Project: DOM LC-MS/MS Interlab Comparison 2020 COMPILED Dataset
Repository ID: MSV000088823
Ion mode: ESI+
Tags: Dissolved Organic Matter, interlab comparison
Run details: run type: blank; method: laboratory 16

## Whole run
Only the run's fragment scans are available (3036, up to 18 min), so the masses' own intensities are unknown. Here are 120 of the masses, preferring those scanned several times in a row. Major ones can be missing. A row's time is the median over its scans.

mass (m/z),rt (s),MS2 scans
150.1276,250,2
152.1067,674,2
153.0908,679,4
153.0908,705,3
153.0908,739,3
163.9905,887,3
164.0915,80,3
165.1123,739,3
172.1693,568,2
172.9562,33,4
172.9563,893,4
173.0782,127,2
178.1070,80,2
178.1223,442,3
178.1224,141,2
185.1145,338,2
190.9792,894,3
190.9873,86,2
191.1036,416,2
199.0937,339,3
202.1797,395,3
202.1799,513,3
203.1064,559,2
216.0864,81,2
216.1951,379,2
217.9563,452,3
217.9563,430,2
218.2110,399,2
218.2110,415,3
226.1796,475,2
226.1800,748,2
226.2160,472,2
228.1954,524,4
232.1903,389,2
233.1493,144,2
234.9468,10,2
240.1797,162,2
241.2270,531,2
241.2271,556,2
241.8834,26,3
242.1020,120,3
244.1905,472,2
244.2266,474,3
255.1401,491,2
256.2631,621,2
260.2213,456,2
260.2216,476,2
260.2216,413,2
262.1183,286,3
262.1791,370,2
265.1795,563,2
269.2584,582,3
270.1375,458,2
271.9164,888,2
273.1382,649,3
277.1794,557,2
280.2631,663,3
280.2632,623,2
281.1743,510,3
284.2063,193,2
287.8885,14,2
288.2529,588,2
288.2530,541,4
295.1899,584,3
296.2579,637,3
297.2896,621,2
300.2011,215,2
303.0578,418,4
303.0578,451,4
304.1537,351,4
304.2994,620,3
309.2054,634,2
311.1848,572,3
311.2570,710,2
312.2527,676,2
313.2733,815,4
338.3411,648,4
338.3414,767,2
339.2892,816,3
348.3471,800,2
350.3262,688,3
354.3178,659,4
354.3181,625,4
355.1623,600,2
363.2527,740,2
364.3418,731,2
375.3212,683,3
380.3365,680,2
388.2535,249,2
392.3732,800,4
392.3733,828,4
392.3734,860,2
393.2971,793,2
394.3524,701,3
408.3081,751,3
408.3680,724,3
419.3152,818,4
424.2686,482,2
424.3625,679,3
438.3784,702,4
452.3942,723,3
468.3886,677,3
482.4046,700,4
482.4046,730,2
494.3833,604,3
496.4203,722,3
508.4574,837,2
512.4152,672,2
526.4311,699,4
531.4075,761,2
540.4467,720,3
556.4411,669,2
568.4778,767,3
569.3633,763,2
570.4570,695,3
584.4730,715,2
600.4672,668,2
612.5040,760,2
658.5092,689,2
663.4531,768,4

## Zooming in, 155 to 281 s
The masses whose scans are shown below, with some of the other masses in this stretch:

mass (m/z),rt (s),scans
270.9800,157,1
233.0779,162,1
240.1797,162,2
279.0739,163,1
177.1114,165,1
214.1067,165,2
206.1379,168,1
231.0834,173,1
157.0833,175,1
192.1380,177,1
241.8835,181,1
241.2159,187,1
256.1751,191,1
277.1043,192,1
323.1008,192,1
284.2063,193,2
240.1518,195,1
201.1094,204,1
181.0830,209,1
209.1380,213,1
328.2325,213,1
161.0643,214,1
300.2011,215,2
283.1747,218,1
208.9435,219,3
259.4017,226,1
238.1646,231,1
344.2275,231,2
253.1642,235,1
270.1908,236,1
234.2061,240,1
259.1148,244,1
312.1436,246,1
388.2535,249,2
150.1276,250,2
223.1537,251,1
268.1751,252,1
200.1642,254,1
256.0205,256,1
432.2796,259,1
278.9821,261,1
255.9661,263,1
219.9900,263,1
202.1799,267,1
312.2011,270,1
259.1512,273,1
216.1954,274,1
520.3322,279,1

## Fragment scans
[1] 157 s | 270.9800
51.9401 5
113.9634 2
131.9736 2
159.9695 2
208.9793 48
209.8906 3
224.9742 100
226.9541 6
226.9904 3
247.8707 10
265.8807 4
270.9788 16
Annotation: Likely inorganic or metal-containing ion.

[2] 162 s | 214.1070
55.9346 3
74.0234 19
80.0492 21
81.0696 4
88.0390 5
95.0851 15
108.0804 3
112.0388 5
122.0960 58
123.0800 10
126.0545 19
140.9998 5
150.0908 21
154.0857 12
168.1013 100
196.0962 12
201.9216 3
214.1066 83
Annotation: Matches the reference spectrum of kainic acid. Formula C10H15NO4, ion [M+H]+, structure C=C(C)C1CNC(C(=O)O)C1CC(=O)O.
Peak formulas, by exact mass:
  m/z 214.1066 C10H16NO4+ (precursor)
  m/z 196.0962 C10H14NO3+ (loss of H2O)
  m/z 168.1013 C9H14NO2+ (loss of CH2O2)
  m/z 154.0857 C8H12NO2+ from *C1C(C(=C)C)CNC1C(=O)O
  m/z 150.0908 C9H12NO+ (loss of CH2O2 + H2O)
  m/z 126.0545 C6H8NO2+ (loss of C4H8O2)
  m/z 123.0800 C8H11O+ (loss of C2H5NO3)
  m/z 122.0960 C8H12N+ (loss of C2H4O4)
  m/z 112.0388 C5H6NO2+
  m/z 108.0804 C7H10N+
  m/z 95.0851 C7H11+
  m/z 88.0390 C3H6NO2+
  m/z 81.0696 C6H9+
  m/z 80.0492 C5H6N+
  m/z 74.0234 C2H4NO2+

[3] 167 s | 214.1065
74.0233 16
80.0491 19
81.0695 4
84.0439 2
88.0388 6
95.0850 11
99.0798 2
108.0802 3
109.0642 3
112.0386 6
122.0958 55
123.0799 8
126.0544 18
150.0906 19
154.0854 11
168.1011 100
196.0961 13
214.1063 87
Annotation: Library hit: kainic acid; C10H15NO4; [M+H]+; C=C(C)C1CNC(C(=O)O)C1CC(=O)O.
Peak formulas, by exact mass:
  m/z 214.1063 C10H16NO4+ (precursor)
  m/z 196.0961 C10H14NO3+ (loss of H2O)
  m/z 168.1011 C9H14NO2+ (loss of CH2O2)
  m/z 154.0854 C8H12NO2+ from *C1C(C(=C)C)CNC1C(=O)O
  m/z 150.0906 C9H12NO+ (loss of CH2O2 + H2O)
  m/z 126.0544 C6H8NO2+ (loss of C4H8O2)
  m/z 123.0799 C8H11O+ (loss of C2H5NO3)
  m/z 122.0958 C8H12N+ (loss of C2H4O4)
  m/z 112.0386 C5H6NO2+
  m/z 109.0642 C7H9O+
  m/z 108.0802 C7H10N+
  m/z 99.0798 C6H11O+
  m/z 95.0850 C7H11+
  m/z 88.0388 C3H6NO2+
  m/z 84.0439 C4H6NO+
  m/z 81.0695 C6H9+
  m/z 80.0491 C5H6N+
  m/z 74.0233 C2H4NO2+

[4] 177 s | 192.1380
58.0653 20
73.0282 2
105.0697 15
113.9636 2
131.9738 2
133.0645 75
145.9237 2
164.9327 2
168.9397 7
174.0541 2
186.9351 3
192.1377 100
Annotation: The ion is C12H18NO+.
Peak formulas, by exact mass:
  m/z 192.1377 C12H18NO+ (precursor)
  m/z 133.0645 C9H9O+ (loss of C3H9N)
  m/z 105.0697 C8H9+ (loss of C4H9NO)
  m/z 58.0653 C3H8N+

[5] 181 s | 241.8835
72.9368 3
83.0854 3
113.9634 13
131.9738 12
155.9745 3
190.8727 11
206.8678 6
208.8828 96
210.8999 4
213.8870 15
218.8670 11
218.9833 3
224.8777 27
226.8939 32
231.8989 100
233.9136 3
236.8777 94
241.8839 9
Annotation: Likely inorganic or metal-containing ion.

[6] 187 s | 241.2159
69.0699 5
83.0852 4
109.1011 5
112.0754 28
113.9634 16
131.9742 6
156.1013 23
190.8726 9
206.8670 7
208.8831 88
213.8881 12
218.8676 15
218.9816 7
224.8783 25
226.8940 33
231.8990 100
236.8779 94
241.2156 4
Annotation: No confident match or formula.

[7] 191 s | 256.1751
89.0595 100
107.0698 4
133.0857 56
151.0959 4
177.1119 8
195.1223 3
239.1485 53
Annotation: C10H22O6, seen as [M+NH4]+; assigned to pentaethylene glycol, OCCOCCOCCOCCOCCO. Likely class: Organooxygen compounds.
Chance of each structure for C10H22O6 [M+NH4]+:
  pentaethylene glycol, OCCOCCOCCOCCOCCO (91%)
  none of these (9%)
Peak formulas, by exact mass:
  m/z 239.1485 C10H23O6+ (loss of NH3)
  m/z 177.1119 C8H17O4+ from *CCOCCOCCOCCO
  m/z 151.0959 C6H15O4+ from *OCCOCCOCCO
  m/z 133.0857 C6H13O3+ from *CCOCCOCCO
  m/z 107.0698 C4H11O3+ from *OCCOCCO
  m/z 89.0595 C4H9O2+ from *CCOCCO

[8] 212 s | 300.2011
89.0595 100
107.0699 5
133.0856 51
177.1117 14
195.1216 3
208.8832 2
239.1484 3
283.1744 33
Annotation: C12H26O7, seen as [M+NH4]+; assigned to Hexaethylene glycol, OCCOCCOCCOCCOCCOCCO. Likely class: Organooxygen compounds.
Chance of each structure for C12H26O7 [M+NH4]+:
  Hexaethylene glycol, OCCOCCOCCOCCOCCOCCO (95%)
  none of these (5%)
Peak formulas, by exact mass:
  m/z 283.1744 C12H27O7+ (loss of NH3)
  m/z 133.0856 C6H13O3+ from *CCOCCOCCO
  m/z 107.0699 C4H11O3+ from *OCCOCCO
  m/z 89.0595 C4H9O2+ from *CCOCCO

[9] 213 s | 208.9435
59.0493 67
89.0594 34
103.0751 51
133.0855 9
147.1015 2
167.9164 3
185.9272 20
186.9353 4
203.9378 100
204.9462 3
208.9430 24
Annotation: Likely inorganic or metal-containing ion. This scan alone may not settle the call.

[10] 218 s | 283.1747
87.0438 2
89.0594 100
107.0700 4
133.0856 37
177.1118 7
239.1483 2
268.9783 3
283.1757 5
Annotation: Comes out with scan 8, and the two masses fit one molecule, C12H26O7, as [M+NH4]+ there and [M+H]+ here. Hexaethylene glycol, C12H26O7, [M+H]+, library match (level 2). SMILES OCCOCCOCCOCCOCCOCCO.
Peak formulas, by exact mass:
  m/z 283.1757 C12H27O7+ (precursor)
  m/z 239.1483 C10H23O6+ (loss of C2H4O)
  m/z 177.1118 C8H17O4+ from *CCOCCOCCOCCO
  m/z 133.0856 C6H13O3+ from *CCOCCOCCO
  m/z 89.0594 C4H9O2+ from *CCOCCO
  m/z 87.0438 C4H7O2+

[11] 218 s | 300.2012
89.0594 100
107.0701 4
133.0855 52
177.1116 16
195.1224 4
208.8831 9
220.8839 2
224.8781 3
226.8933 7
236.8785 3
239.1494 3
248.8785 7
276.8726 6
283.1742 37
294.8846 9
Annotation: C12H26O7, seen as [M+NH4]+; assigned to Hexaethylene glycol, OCCOCCOCCOCCOCCOCCO. Likely class: Organooxygen compounds.
Chance of each structure for C12H26O7 [M+NH4]+:
  Hexaethylene glycol, OCCOCCOCCOCCOCCOCCO (92%)
  none of these (8%)
Peak formulas, by exact mass:
  m/z 283.1742 C12H27O7+ (loss of NH3)
  m/z 133.0855 C6H13O3+ from *CCOCCOCCO
  m/z 89.0594 C4H9O2+ from *CCOCCO

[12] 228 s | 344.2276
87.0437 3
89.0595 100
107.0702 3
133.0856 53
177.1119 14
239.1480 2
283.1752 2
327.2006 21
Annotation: C14H30O8, seen as [M+NH4]+; assigned to heptaethylene glycol, OCCOCCOCCOCCOCCOCCOCCO.
Chance of each structure for C14H30O8 [M+NH4]+:
  heptaethylene glycol, OCCOCCOCCOCCOCCOCCOCCO (96%)
  none of these (4%)
Peak formulas, by exact mass:
  m/z 327.2006 C14H31O8+ (loss of NH3)
  m/z 177.1119 C8H17O4+ from *CCOCCOCCOCCO
  m/z 133.0856 C6H13O3+ from *CCOCCOCCO
  m/z 89.0595 C4H9O2+ from *CCOCCO

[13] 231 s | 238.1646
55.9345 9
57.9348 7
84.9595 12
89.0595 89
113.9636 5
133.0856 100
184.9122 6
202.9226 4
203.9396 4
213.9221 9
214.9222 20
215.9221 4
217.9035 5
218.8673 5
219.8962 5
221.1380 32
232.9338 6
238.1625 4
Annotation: Ion formula probably C10H24NO5+. The call may need more than this one scan.
Chance of each structure for C10H20O5 [M+NH4]+:
  15-Crown-5, C1COCCOCCOCCOCCO1 (25%)
  1,2,5,8,11-pentaoxacyclopentadecane, C1CCOOCCOCCOCCOC1 (4%)
  none of these (71%)
Peak formulas, by exact mass:
  m/z 238.1625 C10H24NO5+ (precursor)
  m/z 221.1380 C10H21O5+ (loss of NH3)
  m/z 133.0856 C6H13O3+
  m/z 89.0595 C4H9O2+

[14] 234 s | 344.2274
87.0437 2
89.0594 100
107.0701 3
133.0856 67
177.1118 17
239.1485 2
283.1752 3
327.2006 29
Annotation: C14H30O8, seen as [M+NH4]+; assigned to heptaethylene glycol, OCCOCCOCCOCCOCCOCCOCCO.
Chance of each structure for C14H30O8 [M+NH4]+:
  heptaethylene glycol, OCCOCCOCCOCCOCCOCCOCCO (96%)
  none of these (4%)
Peak formulas, by exact mass:
  m/z 327.2006 C14H31O8+ (loss of NH3)
  m/z 177.1118 C8H17O4+ from *CCOCCOCCOCCO
  m/z 133.0856 C6H13O3+ from *CCOCCOCCO
  m/z 89.0594 C4H9O2+ from *CCOCCO

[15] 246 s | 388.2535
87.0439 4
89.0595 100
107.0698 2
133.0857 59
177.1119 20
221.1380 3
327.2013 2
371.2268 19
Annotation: C16H34O9, seen as [M+NH4]+; assigned to Octaethylene glycol, OCCOCCOCCOCCOCCOCCOCCOCCO.
Chance of each structure for C16H34O9 [M+NH4]+:
  Octaethylene glycol, OCCOCCOCCOCCOCCOCCOCCOCCO (91%)
  none of these (9%)
Peak formulas, by exact mass:
  m/z 371.2268 C16H35O9+ (loss of NH3)
  m/z 177.1119 C8H17O4+ from *CCOCCOCCOCCO
  m/z 133.0857 C6H13O3+ from *CCOCCOCCO
  m/z 89.0595 C4H9O2+ from *CCOCCO

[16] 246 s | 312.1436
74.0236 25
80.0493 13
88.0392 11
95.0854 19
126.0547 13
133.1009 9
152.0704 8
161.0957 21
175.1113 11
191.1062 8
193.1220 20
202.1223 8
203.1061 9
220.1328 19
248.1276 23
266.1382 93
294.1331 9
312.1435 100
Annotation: 3-Pyrrolidineacetic acid, 2-carboxy-4-[(1Z,3E,5R)-5-carboxy-1-methyl-1,3-hexadien-1-yl]-, (2S,3S,4S)-, C15H21NO6, [M+H]+, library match (level 2). SMILES CC(=CC=CC(C)C(=O)O)C1CNC(C(=O)O)C1CC(=O)O.
Peak formulas, by exact mass:
  m/z 312.1435 C15H22NO6+ (precursor)
  m/z 294.1331 C15H20NO5+ (loss of H2O)
  m/z 266.1382 C14H20NO4+ (loss of CH2O2)
  m/z 248.1276 C14H18NO3+ (loss of CH2O2 + H2O)
  m/z 220.1328 C13H18NO2+ (loss of C2H4O4)
  m/z 203.1061 C13H15O2+
  m/z 202.1223 C13H16NO+
  m/z 193.1220 C12H17O2+
  m/z 191.1062 C12H15O2+
  m/z 175.1113 C12H15O+
  m/z 161.0957 C11H13O+
  m/z 152.0704 C8H10NO2+
  m/z 133.1009 C10H13+
  m/z 126.0547 C6H8NO2+
  m/z 95.0854 C7H11+
  m/z 88.0392 C3H6NO2+
  m/z 80.0493 C5H6N+
  m/z 74.0236 C2H4NO2+

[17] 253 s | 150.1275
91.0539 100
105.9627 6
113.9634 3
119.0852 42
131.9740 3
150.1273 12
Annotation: The ion is C10H16N+. Likely class: Benzene and substituted derivatives.
Peak formulas, by exact mass:
  m/z 150.1273 C10H16N+ (precursor)
  m/z 119.0852 C9H11+ (loss of CH5N)
  m/z 91.0539 C7H7+ (loss of C3H9N)

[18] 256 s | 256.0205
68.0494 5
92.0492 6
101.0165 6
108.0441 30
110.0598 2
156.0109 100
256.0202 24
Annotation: C9H9N3O2S2, seen as [M+H]+; assigned to Sulfathiazole, Nc1ccc(S(=O)(=O)Nc2nccs2)cc1.
Chance of each structure for C9H9N3O2S2 [M+H]+:
  Sulfathiazole, Nc1ccc(S(=O)(=O)Nc2nccs2)cc1 (97%)
  none of these (3%)
Peak formulas, by exact mass:
  m/z 256.0202 C9H10N3O2S2+ (precursor)
  m/z 156.0109 C6H6NO2S+ from *S(=O)(=O)c1ccc(N)cc1
  m/z 108.0441 C6H6NO+
  m/z 101.0165 C3H5N2S+
  m/z 92.0492 C6H6N+ from *c1ccc(N)cc1
  m/z 68.0494 C4H6N+

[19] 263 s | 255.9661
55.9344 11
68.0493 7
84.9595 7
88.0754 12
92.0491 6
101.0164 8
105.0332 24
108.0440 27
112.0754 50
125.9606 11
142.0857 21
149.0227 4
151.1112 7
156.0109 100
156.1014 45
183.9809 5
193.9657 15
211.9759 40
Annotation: Mass differences fit CO2 to 211.9759.

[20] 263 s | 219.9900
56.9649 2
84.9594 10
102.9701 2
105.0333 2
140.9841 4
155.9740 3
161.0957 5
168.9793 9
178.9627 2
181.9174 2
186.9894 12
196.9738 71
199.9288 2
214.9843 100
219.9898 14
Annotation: Likely inorganic or metal-containing ion.

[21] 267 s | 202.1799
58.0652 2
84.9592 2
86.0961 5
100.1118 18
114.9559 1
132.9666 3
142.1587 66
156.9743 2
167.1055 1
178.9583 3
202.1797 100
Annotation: Likely formula C11H23NO2 ([M+H]+, ion C11H24NO2+).
Peak formulas, by exact mass:
  m/z 202.1797 C11H24NO2+ (precursor)
  m/z 142.1587 C9H20N+ (loss of C2H4O2)
  m/z 100.1118 C6H14N+
  m/z 86.0961 C5H12N+

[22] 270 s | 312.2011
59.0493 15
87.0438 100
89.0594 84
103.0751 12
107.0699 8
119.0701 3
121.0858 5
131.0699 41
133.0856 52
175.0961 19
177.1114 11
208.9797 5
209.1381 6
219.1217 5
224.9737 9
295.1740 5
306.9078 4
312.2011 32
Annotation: Likely formula C13H26O7 ([M+NH4]+, ion C13H30NO7+).
Chance of each structure for C13H26O7 [M+NH4]+:
  COCCOCCOCCOCCOCCC(=O)OC (29%)
  OCCOCCOCCOCCOCCOCC1CO1 (4%)
  COCCOCCOCCOCCOCCOCC=O (4%)
  none of these (63%)
Peak formulas, by exact mass:
  m/z 312.2011 C13H30NO7+ (precursor)
  m/z 295.1740 C13H27O7+ (loss of NH3)
  m/z 219.1217 C10H19O5+
  m/z 209.1381 C9H21O5+
  m/z 177.1114 C8H17O4+
  m/z 133.0856 C6H13O3+
  m/z 131.0699 C6H11O3+
  m/z 121.0858 C5H13O3+
  m/z 107.0699 C4H11O3+
  m/z 103.0751 C5H11O2+
  m/z 89.0594 C4H9O2+
  m/z 87.0438 C4H7O2+
  m/z 59.0493 C3H7O+

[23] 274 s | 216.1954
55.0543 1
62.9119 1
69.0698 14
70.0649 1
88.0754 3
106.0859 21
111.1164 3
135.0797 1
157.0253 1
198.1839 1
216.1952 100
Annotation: The ion is C12H26NO2+.
Peak formulas, by exact mass:
  m/z 216.1952 C12H26NO2+ (precursor)
  m/z 198.1839 C12H24NO+ (loss of H2O)
  m/z 111.1164 C8H15+
  m/z 106.0859 C4H12NO2+
  m/z 88.0754 C4H10NO+
  m/z 69.0698 C5H9+
  m/z 55.0543 C4H7+

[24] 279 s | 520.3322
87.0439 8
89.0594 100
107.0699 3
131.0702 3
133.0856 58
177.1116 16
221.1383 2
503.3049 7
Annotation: Neutral formula C22H46O12 ([M+NH4]+); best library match undecaethylene glycol, SMILES OCCOCCOCCOCCOCCOCCOCCOCCOCCOCCOCCO.
Peak formulas, by exact mass:
  m/z 503.3049 C22H47O12+ (loss of NH3)
  m/z 221.1383 C10H21O5+ from *CCOCCOCCOCCOCCO
  m/z 177.1116 C8H17O4+ from *CCOCCOCCOCCO
  m/z 133.0856 C6H13O3+ from *CCOCCOCCO
  m/z 131.0702 C6H11O3+
  m/z 89.0594 C4H9O2+ from *CCOCCO
  m/z 87.0439 C4H7O2+

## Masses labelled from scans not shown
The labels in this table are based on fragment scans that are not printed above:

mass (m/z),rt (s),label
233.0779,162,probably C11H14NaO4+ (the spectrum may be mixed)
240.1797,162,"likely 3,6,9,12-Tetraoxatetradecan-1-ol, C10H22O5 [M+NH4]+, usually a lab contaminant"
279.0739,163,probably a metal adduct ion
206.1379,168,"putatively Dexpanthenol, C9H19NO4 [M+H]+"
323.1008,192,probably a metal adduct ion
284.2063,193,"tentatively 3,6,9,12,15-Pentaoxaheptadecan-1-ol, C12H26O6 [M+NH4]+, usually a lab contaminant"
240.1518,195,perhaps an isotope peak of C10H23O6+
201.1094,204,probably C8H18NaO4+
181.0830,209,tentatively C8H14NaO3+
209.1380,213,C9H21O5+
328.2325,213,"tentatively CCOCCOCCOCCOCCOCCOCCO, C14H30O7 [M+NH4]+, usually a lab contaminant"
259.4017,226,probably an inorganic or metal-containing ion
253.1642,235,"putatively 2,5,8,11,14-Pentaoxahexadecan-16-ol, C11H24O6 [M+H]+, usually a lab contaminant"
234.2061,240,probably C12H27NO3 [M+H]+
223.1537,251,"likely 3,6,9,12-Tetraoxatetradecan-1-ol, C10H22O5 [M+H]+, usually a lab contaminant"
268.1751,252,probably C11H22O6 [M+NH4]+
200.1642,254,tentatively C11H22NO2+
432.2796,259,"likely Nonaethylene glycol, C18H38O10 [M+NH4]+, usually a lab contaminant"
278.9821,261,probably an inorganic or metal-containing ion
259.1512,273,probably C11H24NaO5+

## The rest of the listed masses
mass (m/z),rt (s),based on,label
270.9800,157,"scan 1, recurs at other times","probably an inorganic or metal-containing ion (perhaps background, or a peak's tail)"
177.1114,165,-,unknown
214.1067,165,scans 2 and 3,"putatively kainic acid, C10H15NO4 [M+H]+"
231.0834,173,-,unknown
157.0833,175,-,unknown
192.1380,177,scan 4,C12H18NO+
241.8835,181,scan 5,probably an inorganic or metal-containing ion
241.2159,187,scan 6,unknown
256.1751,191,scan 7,"pentaethylene glycol, C10H22O6 [M+NH4]+, usually a lab contaminant"
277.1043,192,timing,"probably [M+K]+ of the molecule that gives 256.1751 (pentaethylene glycol), usually a lab contaminant"
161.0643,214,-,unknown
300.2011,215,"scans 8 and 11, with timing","probably [M+NH4]+ of the molecule that gives 283.1747 (putatively Hexaethylene glycol), usually a lab contaminant"
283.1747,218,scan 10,"putatively Hexaethylene glycol, C12H26O7 [M+H]+, usually a lab contaminant"
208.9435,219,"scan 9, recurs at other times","probably an inorganic or metal-containing ion (perhaps background, or a peak's tail)"
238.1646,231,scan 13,tentatively C10H24NO5+
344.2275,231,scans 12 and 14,"heptaethylene glycol, C14H30O8 [M+NH4]+, usually a lab contaminant"
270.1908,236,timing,"probably [M+NH4]+ of the molecule that gives 253.1642 (putatively 2,5,8,11,14-Pentaoxahexadecan-16-ol), usually a lab contaminant"
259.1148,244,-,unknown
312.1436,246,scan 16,"putatively 3-Pyrrolidineacetic acid, 2-carboxy-4-[(1Z,3E,5R)-5-carboxy-1-methyl-1,3-hexadien-1-yl]-, (2S,3S,4S)-, C15H21NO6 [M+H]+"
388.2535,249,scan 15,"Octaethylene glycol, C16H34O9 [M+NH4]+, usually a lab contaminant"
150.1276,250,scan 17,C10H16N+
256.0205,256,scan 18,"Sulfathiazole, C9H9N3O2S2 [M+H]+, often an added standard"
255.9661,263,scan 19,unknown
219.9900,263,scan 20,probably an inorganic or metal-containing ion
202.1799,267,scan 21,probably C11H23NO2 [M+H]+
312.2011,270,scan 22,probably C13H26O7 [M+NH4]+
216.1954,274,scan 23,C12H26NO2+
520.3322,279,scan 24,"putatively undecaethylene glycol, C22H46O12 [M+NH4]+, usually a lab contaminant"

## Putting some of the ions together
- At 191 s, 2 masses probably come from one molecule, pentaethylene glycol (C10H22O6), usually a lab contaminant: 256.1751 [M+NH4]+ and 277.1043 [M+K]+.
- At 218 s, 2 masses probably come from one molecule, putatively Hexaethylene glycol (C12H26O7), usually a lab contaminant: 283.1747 [M+H]+ and 300.2011 [M+NH4]+.
- At 235 s, 2 masses probably come from one molecule, putatively 2,5,8,11,14-Pentaoxahexadecan-16-ol (C11H24O6), usually a lab contaminant: 253.1642 [M+H]+ and 270.1908 [M+NH4]+.